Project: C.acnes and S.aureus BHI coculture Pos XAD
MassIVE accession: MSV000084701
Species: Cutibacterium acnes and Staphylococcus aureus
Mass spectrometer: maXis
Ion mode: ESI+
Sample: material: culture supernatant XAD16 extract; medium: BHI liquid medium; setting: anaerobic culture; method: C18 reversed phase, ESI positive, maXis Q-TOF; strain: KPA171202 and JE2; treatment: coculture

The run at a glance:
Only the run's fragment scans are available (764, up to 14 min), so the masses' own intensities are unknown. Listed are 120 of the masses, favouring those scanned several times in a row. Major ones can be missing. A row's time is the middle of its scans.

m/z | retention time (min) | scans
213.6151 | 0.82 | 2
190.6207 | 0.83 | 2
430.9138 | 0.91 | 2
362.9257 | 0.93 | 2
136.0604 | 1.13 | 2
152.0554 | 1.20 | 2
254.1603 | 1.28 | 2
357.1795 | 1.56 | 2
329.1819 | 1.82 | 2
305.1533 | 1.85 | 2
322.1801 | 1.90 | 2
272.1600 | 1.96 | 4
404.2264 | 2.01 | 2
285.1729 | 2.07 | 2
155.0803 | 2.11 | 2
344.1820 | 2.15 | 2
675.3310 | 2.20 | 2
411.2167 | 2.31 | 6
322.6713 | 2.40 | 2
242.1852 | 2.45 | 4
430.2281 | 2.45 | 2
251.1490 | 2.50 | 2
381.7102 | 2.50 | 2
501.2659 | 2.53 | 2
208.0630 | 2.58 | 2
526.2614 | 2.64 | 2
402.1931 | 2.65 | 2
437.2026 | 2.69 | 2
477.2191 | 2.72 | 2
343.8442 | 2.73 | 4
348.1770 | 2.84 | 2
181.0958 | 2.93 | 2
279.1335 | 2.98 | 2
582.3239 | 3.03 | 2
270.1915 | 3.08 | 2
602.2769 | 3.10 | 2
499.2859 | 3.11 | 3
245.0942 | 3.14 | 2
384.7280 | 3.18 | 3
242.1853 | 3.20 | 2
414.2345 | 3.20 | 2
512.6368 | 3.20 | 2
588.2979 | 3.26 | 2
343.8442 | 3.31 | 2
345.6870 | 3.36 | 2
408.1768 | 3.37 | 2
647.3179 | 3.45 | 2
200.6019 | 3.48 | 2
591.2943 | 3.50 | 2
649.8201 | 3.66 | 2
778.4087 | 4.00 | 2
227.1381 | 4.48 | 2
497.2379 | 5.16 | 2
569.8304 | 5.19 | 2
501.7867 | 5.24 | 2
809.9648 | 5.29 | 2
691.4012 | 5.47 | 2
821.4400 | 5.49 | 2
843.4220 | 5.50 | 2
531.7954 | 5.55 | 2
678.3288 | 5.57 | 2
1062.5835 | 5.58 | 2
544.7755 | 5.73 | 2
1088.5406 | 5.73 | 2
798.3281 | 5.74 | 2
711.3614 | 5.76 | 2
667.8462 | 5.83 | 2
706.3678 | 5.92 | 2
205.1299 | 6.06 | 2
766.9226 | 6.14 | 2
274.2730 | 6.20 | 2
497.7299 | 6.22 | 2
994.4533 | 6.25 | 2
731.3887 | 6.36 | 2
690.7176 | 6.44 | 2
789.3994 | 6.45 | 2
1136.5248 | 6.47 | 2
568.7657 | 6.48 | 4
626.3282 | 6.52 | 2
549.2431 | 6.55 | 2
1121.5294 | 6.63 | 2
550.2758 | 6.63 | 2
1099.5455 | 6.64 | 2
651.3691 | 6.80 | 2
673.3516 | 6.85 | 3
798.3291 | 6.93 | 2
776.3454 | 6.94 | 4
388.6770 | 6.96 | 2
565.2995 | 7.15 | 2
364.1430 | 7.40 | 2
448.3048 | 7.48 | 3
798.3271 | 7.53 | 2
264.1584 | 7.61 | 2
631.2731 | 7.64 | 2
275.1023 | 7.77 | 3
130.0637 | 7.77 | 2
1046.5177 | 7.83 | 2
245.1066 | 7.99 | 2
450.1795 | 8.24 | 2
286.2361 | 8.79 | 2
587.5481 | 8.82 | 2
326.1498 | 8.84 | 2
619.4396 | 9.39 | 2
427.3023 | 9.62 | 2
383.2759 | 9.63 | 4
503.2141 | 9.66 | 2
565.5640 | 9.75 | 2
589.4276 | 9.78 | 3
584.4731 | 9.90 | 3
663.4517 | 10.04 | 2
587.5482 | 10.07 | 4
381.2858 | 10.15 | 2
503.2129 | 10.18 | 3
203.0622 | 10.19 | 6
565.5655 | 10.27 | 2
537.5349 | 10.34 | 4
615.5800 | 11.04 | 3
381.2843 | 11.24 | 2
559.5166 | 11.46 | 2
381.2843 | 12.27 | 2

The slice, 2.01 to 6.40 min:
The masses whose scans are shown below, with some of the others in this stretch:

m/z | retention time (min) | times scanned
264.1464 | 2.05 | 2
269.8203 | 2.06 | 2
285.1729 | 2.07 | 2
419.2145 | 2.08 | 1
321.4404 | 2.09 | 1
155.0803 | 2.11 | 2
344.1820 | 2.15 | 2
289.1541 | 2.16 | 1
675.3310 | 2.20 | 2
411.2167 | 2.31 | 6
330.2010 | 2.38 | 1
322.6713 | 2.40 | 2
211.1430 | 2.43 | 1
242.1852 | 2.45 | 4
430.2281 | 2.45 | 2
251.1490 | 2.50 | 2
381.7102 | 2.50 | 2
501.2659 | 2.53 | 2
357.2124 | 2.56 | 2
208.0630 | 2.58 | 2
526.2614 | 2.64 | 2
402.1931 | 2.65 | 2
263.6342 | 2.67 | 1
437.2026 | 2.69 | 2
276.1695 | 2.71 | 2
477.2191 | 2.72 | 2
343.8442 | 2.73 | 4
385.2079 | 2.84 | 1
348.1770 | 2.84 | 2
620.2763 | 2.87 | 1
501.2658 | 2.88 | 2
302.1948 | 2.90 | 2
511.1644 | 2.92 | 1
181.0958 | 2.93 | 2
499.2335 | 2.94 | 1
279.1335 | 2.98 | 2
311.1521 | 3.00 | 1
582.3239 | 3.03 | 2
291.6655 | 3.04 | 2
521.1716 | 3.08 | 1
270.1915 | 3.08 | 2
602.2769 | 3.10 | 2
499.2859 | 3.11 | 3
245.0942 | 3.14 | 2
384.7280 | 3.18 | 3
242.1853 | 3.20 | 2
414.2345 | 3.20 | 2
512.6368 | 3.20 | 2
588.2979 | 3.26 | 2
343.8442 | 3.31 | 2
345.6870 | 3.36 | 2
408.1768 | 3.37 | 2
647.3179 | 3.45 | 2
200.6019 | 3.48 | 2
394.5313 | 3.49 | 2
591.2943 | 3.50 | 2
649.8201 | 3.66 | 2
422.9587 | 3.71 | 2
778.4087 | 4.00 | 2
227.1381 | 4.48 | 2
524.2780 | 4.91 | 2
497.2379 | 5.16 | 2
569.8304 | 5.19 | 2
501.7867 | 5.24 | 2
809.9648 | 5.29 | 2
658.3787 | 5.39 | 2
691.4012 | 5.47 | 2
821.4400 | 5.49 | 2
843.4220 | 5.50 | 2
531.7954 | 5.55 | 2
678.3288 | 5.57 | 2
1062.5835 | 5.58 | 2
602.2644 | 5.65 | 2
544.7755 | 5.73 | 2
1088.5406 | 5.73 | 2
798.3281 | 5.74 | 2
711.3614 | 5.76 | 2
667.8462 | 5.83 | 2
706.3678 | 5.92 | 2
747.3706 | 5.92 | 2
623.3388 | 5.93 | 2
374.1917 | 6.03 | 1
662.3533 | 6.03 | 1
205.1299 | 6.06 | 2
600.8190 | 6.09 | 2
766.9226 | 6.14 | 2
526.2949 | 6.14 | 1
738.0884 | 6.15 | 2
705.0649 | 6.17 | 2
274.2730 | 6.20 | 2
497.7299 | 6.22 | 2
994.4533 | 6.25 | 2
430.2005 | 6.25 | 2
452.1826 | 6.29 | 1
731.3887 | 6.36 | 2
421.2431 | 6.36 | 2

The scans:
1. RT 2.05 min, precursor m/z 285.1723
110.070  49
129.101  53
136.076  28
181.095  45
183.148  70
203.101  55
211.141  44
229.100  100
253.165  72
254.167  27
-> Low-mass fragments fit 136.076 C8H10NO+. Commonly read as 136.076 (tyrosine immonium), though other structures fit.

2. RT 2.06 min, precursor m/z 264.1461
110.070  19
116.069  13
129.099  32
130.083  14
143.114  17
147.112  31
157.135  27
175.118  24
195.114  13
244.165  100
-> Low-mass fragments fit 116.069 C5H10NO2+, 110.070 C5H8N3+. Commonly read as 110.070 (histidine immonium), though other structures fit.

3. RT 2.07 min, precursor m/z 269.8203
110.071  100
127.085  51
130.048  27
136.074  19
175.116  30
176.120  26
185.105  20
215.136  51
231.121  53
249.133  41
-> Unknown.

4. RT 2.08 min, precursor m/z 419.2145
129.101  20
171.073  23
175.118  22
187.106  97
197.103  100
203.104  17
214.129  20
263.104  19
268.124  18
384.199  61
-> Unknown.

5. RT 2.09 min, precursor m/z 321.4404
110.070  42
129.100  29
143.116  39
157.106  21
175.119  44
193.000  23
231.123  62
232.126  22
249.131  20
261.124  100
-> Low-mass fragments fit 110.070 C5H8N3+. Commonly read as 110.070 (histidine immonium), though other structures fit.

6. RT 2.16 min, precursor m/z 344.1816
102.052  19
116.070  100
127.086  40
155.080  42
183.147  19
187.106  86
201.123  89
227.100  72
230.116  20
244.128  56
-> Ion formula probably C15H26N3O6+.
Peaks: 116.070: C5H10NO2+; 127.086: C6H11N2O+; 155.080: C7H11N2O2+; 183.147: C10H19N2O+; 187.106: C8H15N2O3+; 201.123: C12H15N3+•; 227.100: C10H15N2O4+; 230.116: C14H16NO2+

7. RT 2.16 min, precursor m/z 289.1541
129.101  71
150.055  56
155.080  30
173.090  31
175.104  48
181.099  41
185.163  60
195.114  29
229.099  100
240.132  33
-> Ion formula probably C16H21N2O3+. The call may need more than this one scan.

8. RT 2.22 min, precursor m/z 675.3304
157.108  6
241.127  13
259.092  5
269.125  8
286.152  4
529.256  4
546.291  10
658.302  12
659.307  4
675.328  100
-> C27H47N8O12+; most likely C27H46N8O12 as [M+H]+. No structure assigned.
Peaks: 157.108: C6H13N4O+; 286.152: C16H20N3O2+; 658.302: C27H44N7O12+ (loss of NH3); 675.328: C27H47N8O12+ (precursor)
Structure candidates for C27H46N8O12 [M+H]+, most likely first: CC(C)CC(NC(=O)C(CCC(=O)O)NC(=O)C(N)CCCN=C(N)N)C(=O)NC(CCC(=O)O)C(=O)NC(CCC(=O)O)C(=O)O 16%; CCC(C)C(NC(=O)C(CCC(=O)O)NC(=O)C(N)CCCNC(=N)N)C(=O)NC(CCC(=O)O)C(=O)NC(CCC(=O)O)C(=O)O (in silico) 5%; something else 79%

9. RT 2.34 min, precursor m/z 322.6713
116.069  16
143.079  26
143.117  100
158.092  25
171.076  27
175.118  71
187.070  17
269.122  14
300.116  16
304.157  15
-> Low-mass fragments fit 116.069 C5H10NO2+.

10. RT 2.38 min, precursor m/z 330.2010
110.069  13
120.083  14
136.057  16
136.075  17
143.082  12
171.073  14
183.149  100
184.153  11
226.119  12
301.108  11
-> Ion formula probably C15H28N3O5+. A better scan would help confirm this.

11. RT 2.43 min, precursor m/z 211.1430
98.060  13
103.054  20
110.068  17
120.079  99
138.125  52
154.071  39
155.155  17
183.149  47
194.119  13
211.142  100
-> Ion formula probably C11H19N2O2+.
Peaks: 98.060: C5H8NO+; 103.054: C8H7+; 120.079: C8H10N+ (loss of C3H9NO2); 154.071: C7H10N2O2+•; 183.149: C10H19N2O+ (loss of CO); 211.142: C11H19N2O2+ (precursor)
Structure candidates for C11H18N2O2 [M+H]+, most likely first: Cyclo(proline-leucine), CC(C)CC1NC(=O)C2CCCN2C1=O 26%; something else 74%

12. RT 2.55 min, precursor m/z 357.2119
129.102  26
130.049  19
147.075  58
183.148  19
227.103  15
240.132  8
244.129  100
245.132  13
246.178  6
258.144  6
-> Tentatively Ile-Pro-Gln, CCC(C)C(N)C(=O)N1CCCC1C(=O)NC(CCC(N)=O)C(=O)O or a related isomer (C16H28N4O5, [M+H]+).
Peaks: 129.102: C6H13N2O+; 130.049: C5H8NO3+; 147.075: C5H11N2O3+; 183.148: C10H19N2O+; 227.103: C13H13N3O+•; 240.132: C11H18N3O3+; 246.178: C11H24N3O3+
Structure candidates for C16H28N4O5 [M+H]+, most likely first: Ile-Pro-Gln, CCC(C)C(N)C(=O)N1CCCC1C(=O)NC(CCC(N)=O)C(=O)O 38%; Leu-Pro-Gln, CC(C)CC(N)C(=O)N1CCCC1C(=O)NC(CCC(N)=O)C(=O)O 20%; something else 42%

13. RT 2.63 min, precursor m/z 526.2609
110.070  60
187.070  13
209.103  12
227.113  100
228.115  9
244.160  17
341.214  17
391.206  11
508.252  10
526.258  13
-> Tentatively CC(C)CC(NC(=O)CNC(=O)C(N)CCC(=O)O)C(=O)NC(Cc1cnc[nH]1)C(=O)NC(C)C(=O)O or a related isomer (C22H35N7O8, [M+H]+). Class: Polypeptides.
Peaks: 110.070: C5H8N3+; 209.103: C11H15NO3+•
Structure candidates for C22H35N7O8 [M+H]+, most likely first: CC(C)CC(NC(=O)CNC(=O)C(N)CCC(=O)O)C(=O)NC(Cc1cnc[nH]1)C(=O)NC(C)C(=O)O 24%; CCC(C)C(NC(=O)CNC(=O)C(N)CCC(=O)O)C(=O)NC(Cc1cnc[nH]1)C(=O)NC(C)C(=O)O (in silico) 3%; something else 73%

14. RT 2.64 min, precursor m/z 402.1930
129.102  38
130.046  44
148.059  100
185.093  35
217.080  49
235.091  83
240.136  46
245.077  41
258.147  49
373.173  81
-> Unassigned.

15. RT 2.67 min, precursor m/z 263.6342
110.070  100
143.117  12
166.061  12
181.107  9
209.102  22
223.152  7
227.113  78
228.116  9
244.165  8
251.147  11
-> Not annotated.

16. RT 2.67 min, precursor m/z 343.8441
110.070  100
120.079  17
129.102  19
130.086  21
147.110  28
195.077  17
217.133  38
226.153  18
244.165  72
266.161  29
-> Low-mass fragments fit 129.102 C6H13N2O+, 120.079 C8H10N+. Commonly read as 120.079 (phenylalanine immonium), though other structures fit.

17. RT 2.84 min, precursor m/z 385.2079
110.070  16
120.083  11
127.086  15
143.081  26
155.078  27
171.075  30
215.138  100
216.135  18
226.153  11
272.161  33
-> Ion formula probably C17H29N4O6+.
Peaks: 110.070: C5H8N3+; 127.086: C6H11N2O+; 143.081: C6H11N2O2+; 171.075: C7H11N2O3+; 215.138: C10H19N2O3+; 226.153: C11H20N3O2+

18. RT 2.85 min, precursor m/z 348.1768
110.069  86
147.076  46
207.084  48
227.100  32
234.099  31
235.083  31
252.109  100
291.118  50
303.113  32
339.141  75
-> Unknown.

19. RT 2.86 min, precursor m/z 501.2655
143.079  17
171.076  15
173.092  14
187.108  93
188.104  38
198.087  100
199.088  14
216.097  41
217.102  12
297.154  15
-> Ion formula probably C21H37N6O8+.
Peaks: 173.092: C7H13N2O3+; 187.108: C11H13N3+•; 216.097: C8H14N3O4+

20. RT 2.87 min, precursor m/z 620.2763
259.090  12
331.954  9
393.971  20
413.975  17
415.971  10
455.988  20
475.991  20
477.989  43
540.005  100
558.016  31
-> Composition C25H42N5O13+; not identified further. A better scan would help confirm this. Much of the strong signal is not assigned to this ion.

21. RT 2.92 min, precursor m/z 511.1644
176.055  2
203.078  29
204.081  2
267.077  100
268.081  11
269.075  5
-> Ion formula probably C20H32N4NaO6S2+.
Peaks: 203.078: C9H12N2NaO2+

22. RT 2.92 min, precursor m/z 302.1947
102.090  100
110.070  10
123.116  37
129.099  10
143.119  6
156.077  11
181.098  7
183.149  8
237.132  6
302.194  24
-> Ion formula probably C15H28NO5+.
Peaks: 102.090: C5H12NO+; 123.116: C9H15+; 302.194: C15H28NO5+ (precursor)
Structure candidates for C15H27NO5 [M+H]+, most likely first: CC1(C)CC(OC(=O)CCC(=O)O)CC(C)(C)N1CCO 10%; CCON1C(C)(C)CC(OC(=O)CCC(=O)O)CC1(C)C 7%; something else 83%

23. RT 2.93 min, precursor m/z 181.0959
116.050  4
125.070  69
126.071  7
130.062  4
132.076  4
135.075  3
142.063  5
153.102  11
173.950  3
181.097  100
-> Composition C9H13N2O2+; not identified further. A better scan would help confirm this.
Peaks: 125.070: C6H9N2O+ (loss of C3H4O); 181.097: C9H13N2O2+ (precursor)

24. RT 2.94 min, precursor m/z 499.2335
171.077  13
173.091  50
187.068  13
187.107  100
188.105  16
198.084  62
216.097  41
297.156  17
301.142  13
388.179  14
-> Unknown.

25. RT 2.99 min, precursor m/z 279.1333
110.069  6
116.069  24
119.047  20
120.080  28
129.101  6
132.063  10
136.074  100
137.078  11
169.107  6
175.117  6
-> Tentatively tyrosyl-proline, NC(Cc1ccc(O)cc1)C(=O)N1CCCC1C(=O)O or a related isomer (C14H18N2O4, [M+H]+). Class: Carboxylic acids and derivatives.
Peaks: 116.069: C5H10NO2+; 119.047: C8H7O+; 120.080: C8H10N+; 129.101: C6H13N2O+; 136.074: C8H10NO+

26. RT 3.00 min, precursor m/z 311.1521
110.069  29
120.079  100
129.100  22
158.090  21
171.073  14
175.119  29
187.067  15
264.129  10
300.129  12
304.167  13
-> Low-mass fragments fit 120.079 C8H10N+. Commonly read as 120.079 (phenylalanine immonium), though other structures fit.

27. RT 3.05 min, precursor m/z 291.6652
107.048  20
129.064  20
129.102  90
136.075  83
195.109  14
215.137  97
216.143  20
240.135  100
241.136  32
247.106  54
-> No confident match or formula.

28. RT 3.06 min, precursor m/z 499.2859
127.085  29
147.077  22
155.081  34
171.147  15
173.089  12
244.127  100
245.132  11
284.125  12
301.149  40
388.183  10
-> C22H39N6O7+; most likely C22H38N6O7 as [M+H]+. No structure assigned. Class: Polypeptides.
Peaks: 155.081: C7H11N2O2+; 171.147: C9H19N2O+; 244.127: C10H18N3O4+; 388.183: C20H26N3O5+
Structure candidates for C22H38N6O7 [M+H]+, most likely first: CC(C)C(N)C(=O)NC(C(=O)NCC(=O)N1CCCC1C(=O)NC(CCC(N)=O)C(=O)O)C(C)C (in silico) 17%; something else 83%

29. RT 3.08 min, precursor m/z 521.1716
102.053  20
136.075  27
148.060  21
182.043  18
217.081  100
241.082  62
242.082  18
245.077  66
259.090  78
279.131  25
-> C19H29N4O13+; most likely C19H28N4O13 as [M+H]+. No structure assigned.
Peaks: 102.053: C4H8NO2+; 136.075: C8H10NO+; 182.043: C8H8NO4+; 217.081: C8H13N2O5+; 241.082: C13H11N3O2+•; 242.082: C17H10N2+•; 245.077: C12H11N3O3+•; 259.090: C10H15N2O6+; 279.131: C14H19N2O4+
Structure candidates for C19H28N4O13 [M+H]+, most likely first: NC(CC(=O)O)C(=O)NC(CCC(=O)O)C(=O)NC(CCC(=O)O)C(=O)NC(CCC(=O)O)C(=O)O (in silico) 9%; NC(CC(=O)O)C(=O)NC(CCC(=O)O)C(=O)NC(CCC(=O)NC(CCC(=O)O)C(=O)O)C(=O)O (in silico) 3%; something else 88%

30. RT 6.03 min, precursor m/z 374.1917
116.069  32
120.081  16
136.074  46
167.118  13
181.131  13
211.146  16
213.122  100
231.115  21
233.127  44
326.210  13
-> Low-mass fragments fit 120.081 C8H10N+, 116.069 C5H10NO2+. Commonly read as 120.081 (phenylalanine immonium), though other structures fit.

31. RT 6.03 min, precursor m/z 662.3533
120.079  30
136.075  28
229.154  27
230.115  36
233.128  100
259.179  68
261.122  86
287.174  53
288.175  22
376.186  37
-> Low-mass fragments fit 136.075 C8H10NO+. Commonly read as 136.075 (tyrosine immonium), though other structures fit.

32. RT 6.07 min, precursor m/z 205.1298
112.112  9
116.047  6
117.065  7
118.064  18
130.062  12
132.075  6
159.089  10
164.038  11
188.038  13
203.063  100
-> Ion formula probably C10H18N2NaO+. Another ion of the same compound would help confirm this. Much of the strong signal is not assigned to this ion.

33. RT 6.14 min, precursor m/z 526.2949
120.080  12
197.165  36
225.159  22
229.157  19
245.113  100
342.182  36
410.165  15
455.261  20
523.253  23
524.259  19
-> Low-mass fragments fit 120.080 C8H10N+.

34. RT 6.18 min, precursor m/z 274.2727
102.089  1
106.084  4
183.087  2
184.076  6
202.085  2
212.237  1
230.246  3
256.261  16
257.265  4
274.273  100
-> Losses from the precursor: H2O to 256.261.

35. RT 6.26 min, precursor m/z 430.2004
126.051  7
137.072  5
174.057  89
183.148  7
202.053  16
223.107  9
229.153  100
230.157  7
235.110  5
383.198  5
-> C19H32N3O6S+; most likely C19H31N3O6S as [M+H]+. No structure assigned. Class: Carboxylic acids and derivatives.
Peaks: 174.057: C7H12NO2S+; 183.148: C10H19N2O+; 202.053: C11H10N2S+•; 229.153: C11H21N2O3+

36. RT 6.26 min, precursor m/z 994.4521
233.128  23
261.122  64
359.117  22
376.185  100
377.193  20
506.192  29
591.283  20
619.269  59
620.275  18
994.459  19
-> Ion formula probably C47H64N9O15+.
Peaks: 261.122: C14H17N2O3+

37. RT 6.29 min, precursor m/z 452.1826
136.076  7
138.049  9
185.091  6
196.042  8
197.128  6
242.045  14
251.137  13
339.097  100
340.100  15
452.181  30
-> Comes out with scan 35, and together they fit one molecule, C19H31N3O6S, as [M+H]+ there and [M+Na]+ here. That would make the ion C19H31N3NaO6S+.
Peaks: 196.042: C9H10NO2S+; 251.137: C13H19N2O3+; 452.181: C19H31N3NaO6S+ (precursor)

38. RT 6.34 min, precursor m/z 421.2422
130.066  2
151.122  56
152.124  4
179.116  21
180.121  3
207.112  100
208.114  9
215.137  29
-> C21H33N4O5+; most likely C21H32N4O5 as [M+H]+. No structure assigned. Class: Carboxylic acids and derivatives.
Peaks: 151.122: C9H15N2+; 179.116: C10H15N2O+; 207.112: C11H15N2O2+; 215.137: C10H19N2O3+

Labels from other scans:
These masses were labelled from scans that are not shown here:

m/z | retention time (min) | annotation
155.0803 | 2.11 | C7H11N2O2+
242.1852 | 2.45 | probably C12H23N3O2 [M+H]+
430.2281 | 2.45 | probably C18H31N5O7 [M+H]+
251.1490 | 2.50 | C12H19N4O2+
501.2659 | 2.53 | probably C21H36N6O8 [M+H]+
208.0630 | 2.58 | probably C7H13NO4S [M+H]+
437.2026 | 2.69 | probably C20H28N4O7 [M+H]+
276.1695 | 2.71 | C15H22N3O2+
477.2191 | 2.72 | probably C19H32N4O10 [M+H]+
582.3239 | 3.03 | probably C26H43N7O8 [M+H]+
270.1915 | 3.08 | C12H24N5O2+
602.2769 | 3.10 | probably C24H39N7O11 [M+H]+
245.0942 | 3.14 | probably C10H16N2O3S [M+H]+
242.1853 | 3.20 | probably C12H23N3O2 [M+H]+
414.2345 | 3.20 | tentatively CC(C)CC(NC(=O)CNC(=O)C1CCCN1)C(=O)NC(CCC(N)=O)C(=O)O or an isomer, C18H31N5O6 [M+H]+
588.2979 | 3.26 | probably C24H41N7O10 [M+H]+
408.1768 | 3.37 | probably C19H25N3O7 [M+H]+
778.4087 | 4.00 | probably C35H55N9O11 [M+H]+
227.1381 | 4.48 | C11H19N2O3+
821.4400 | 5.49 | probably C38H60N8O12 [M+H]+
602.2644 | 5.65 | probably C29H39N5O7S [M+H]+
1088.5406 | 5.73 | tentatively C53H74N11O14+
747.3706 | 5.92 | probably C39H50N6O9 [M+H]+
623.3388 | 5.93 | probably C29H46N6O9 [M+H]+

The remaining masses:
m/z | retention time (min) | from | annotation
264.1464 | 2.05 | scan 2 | unlabelled
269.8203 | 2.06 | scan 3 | unlabelled
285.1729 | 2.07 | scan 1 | unlabelled
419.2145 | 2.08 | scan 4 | unlabelled
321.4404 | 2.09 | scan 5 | unlabelled
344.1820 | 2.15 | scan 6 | tentatively C15H26N3O6+
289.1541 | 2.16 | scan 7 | tentatively C16H21N2O3+
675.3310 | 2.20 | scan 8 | probably C27H46N8O12 [M+H]+
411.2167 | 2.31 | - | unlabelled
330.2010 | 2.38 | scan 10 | tentatively C15H28N3O5+
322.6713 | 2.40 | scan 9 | unlabelled
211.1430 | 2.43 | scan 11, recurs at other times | tentatively C11H19N2O2+ (perhaps background, or a peak's tail)
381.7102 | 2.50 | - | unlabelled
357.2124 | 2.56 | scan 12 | tentatively Ile-Pro-Gln or an isomer, C16H28N4O5 [M+H]+
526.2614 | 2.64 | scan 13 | tentatively CC(C)CC(NC(=O)CNC(=O)C(N)CCC(=O)O)C(=O)NC(Cc1cnc[nH]1)C(=O)NC(C)C(=O)O or an isomer, C22H35N7O8 [M+H]+
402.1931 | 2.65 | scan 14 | unlabelled
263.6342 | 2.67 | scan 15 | unlabelled
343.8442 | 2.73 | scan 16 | unlabelled
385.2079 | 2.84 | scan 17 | tentatively C17H29N4O6+
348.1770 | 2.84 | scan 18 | unlabelled
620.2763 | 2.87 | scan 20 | probably C25H42N5O13+ (the spectrum may be mixed)
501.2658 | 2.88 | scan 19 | tentatively C21H37N6O8+
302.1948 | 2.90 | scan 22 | tentatively C15H28NO5+
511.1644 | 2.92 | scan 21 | tentatively C20H32N4NaO6S2+
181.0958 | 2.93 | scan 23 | probably C9H13N2O2+
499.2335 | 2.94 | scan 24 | unlabelled
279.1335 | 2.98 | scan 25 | tentatively tyrosyl-proline or an isomer, C14H18N2O4 [M+H]+
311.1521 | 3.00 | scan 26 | unlabelled
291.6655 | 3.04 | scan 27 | unlabelled
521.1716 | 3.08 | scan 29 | probably C19H28N4O13 [M+H]+
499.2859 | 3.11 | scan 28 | probably C22H38N6O7 [M+H]+
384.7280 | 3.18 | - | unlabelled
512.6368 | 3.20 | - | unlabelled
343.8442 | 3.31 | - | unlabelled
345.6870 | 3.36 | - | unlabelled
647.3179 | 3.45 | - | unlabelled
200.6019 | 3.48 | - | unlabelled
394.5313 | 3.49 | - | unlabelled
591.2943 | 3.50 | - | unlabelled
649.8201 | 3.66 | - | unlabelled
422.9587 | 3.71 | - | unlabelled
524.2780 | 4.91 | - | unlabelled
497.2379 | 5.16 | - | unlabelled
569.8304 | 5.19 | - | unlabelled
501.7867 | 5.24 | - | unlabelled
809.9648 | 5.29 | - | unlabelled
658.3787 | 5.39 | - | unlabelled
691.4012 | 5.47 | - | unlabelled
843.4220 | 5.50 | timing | probably [M+Na]+ of the molecule that gives 821.4400 (C38H60N8O12)
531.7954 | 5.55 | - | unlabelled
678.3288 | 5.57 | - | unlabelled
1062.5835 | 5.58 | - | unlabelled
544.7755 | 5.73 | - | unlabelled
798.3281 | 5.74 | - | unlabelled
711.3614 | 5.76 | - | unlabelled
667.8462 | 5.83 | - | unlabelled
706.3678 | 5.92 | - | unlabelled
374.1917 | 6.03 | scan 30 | unlabelled
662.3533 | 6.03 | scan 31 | unlabelled
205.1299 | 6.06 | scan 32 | tentatively C10H18N2NaO+ (the spectrum may be mixed)
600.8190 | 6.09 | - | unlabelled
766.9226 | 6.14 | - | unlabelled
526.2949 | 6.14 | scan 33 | unlabelled
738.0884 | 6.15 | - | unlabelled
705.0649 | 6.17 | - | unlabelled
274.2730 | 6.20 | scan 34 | unlabelled
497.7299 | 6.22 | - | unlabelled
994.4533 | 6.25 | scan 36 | tentatively C47H64N9O15+
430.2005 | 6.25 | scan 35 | probably C19H31N3O6S [M+H]+
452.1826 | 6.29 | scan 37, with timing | probably [M+Na]+ of the molecule that gives 430.2005 (C19H31N3O6S)
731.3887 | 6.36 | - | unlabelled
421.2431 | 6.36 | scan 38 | probably C21H32N4O5 [M+H]+

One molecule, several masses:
- At 5.49 min, 2 masses probably come from one molecule, C38H60N8O12: 821.4400 [M+H]+ and 843.4220 [M+Na]+.
- At 6.25 min, 2 masses probably come from one molecule, C19H31N3O6S: 430.2005 [M+H]+ and 452.1826 [M+Na]+.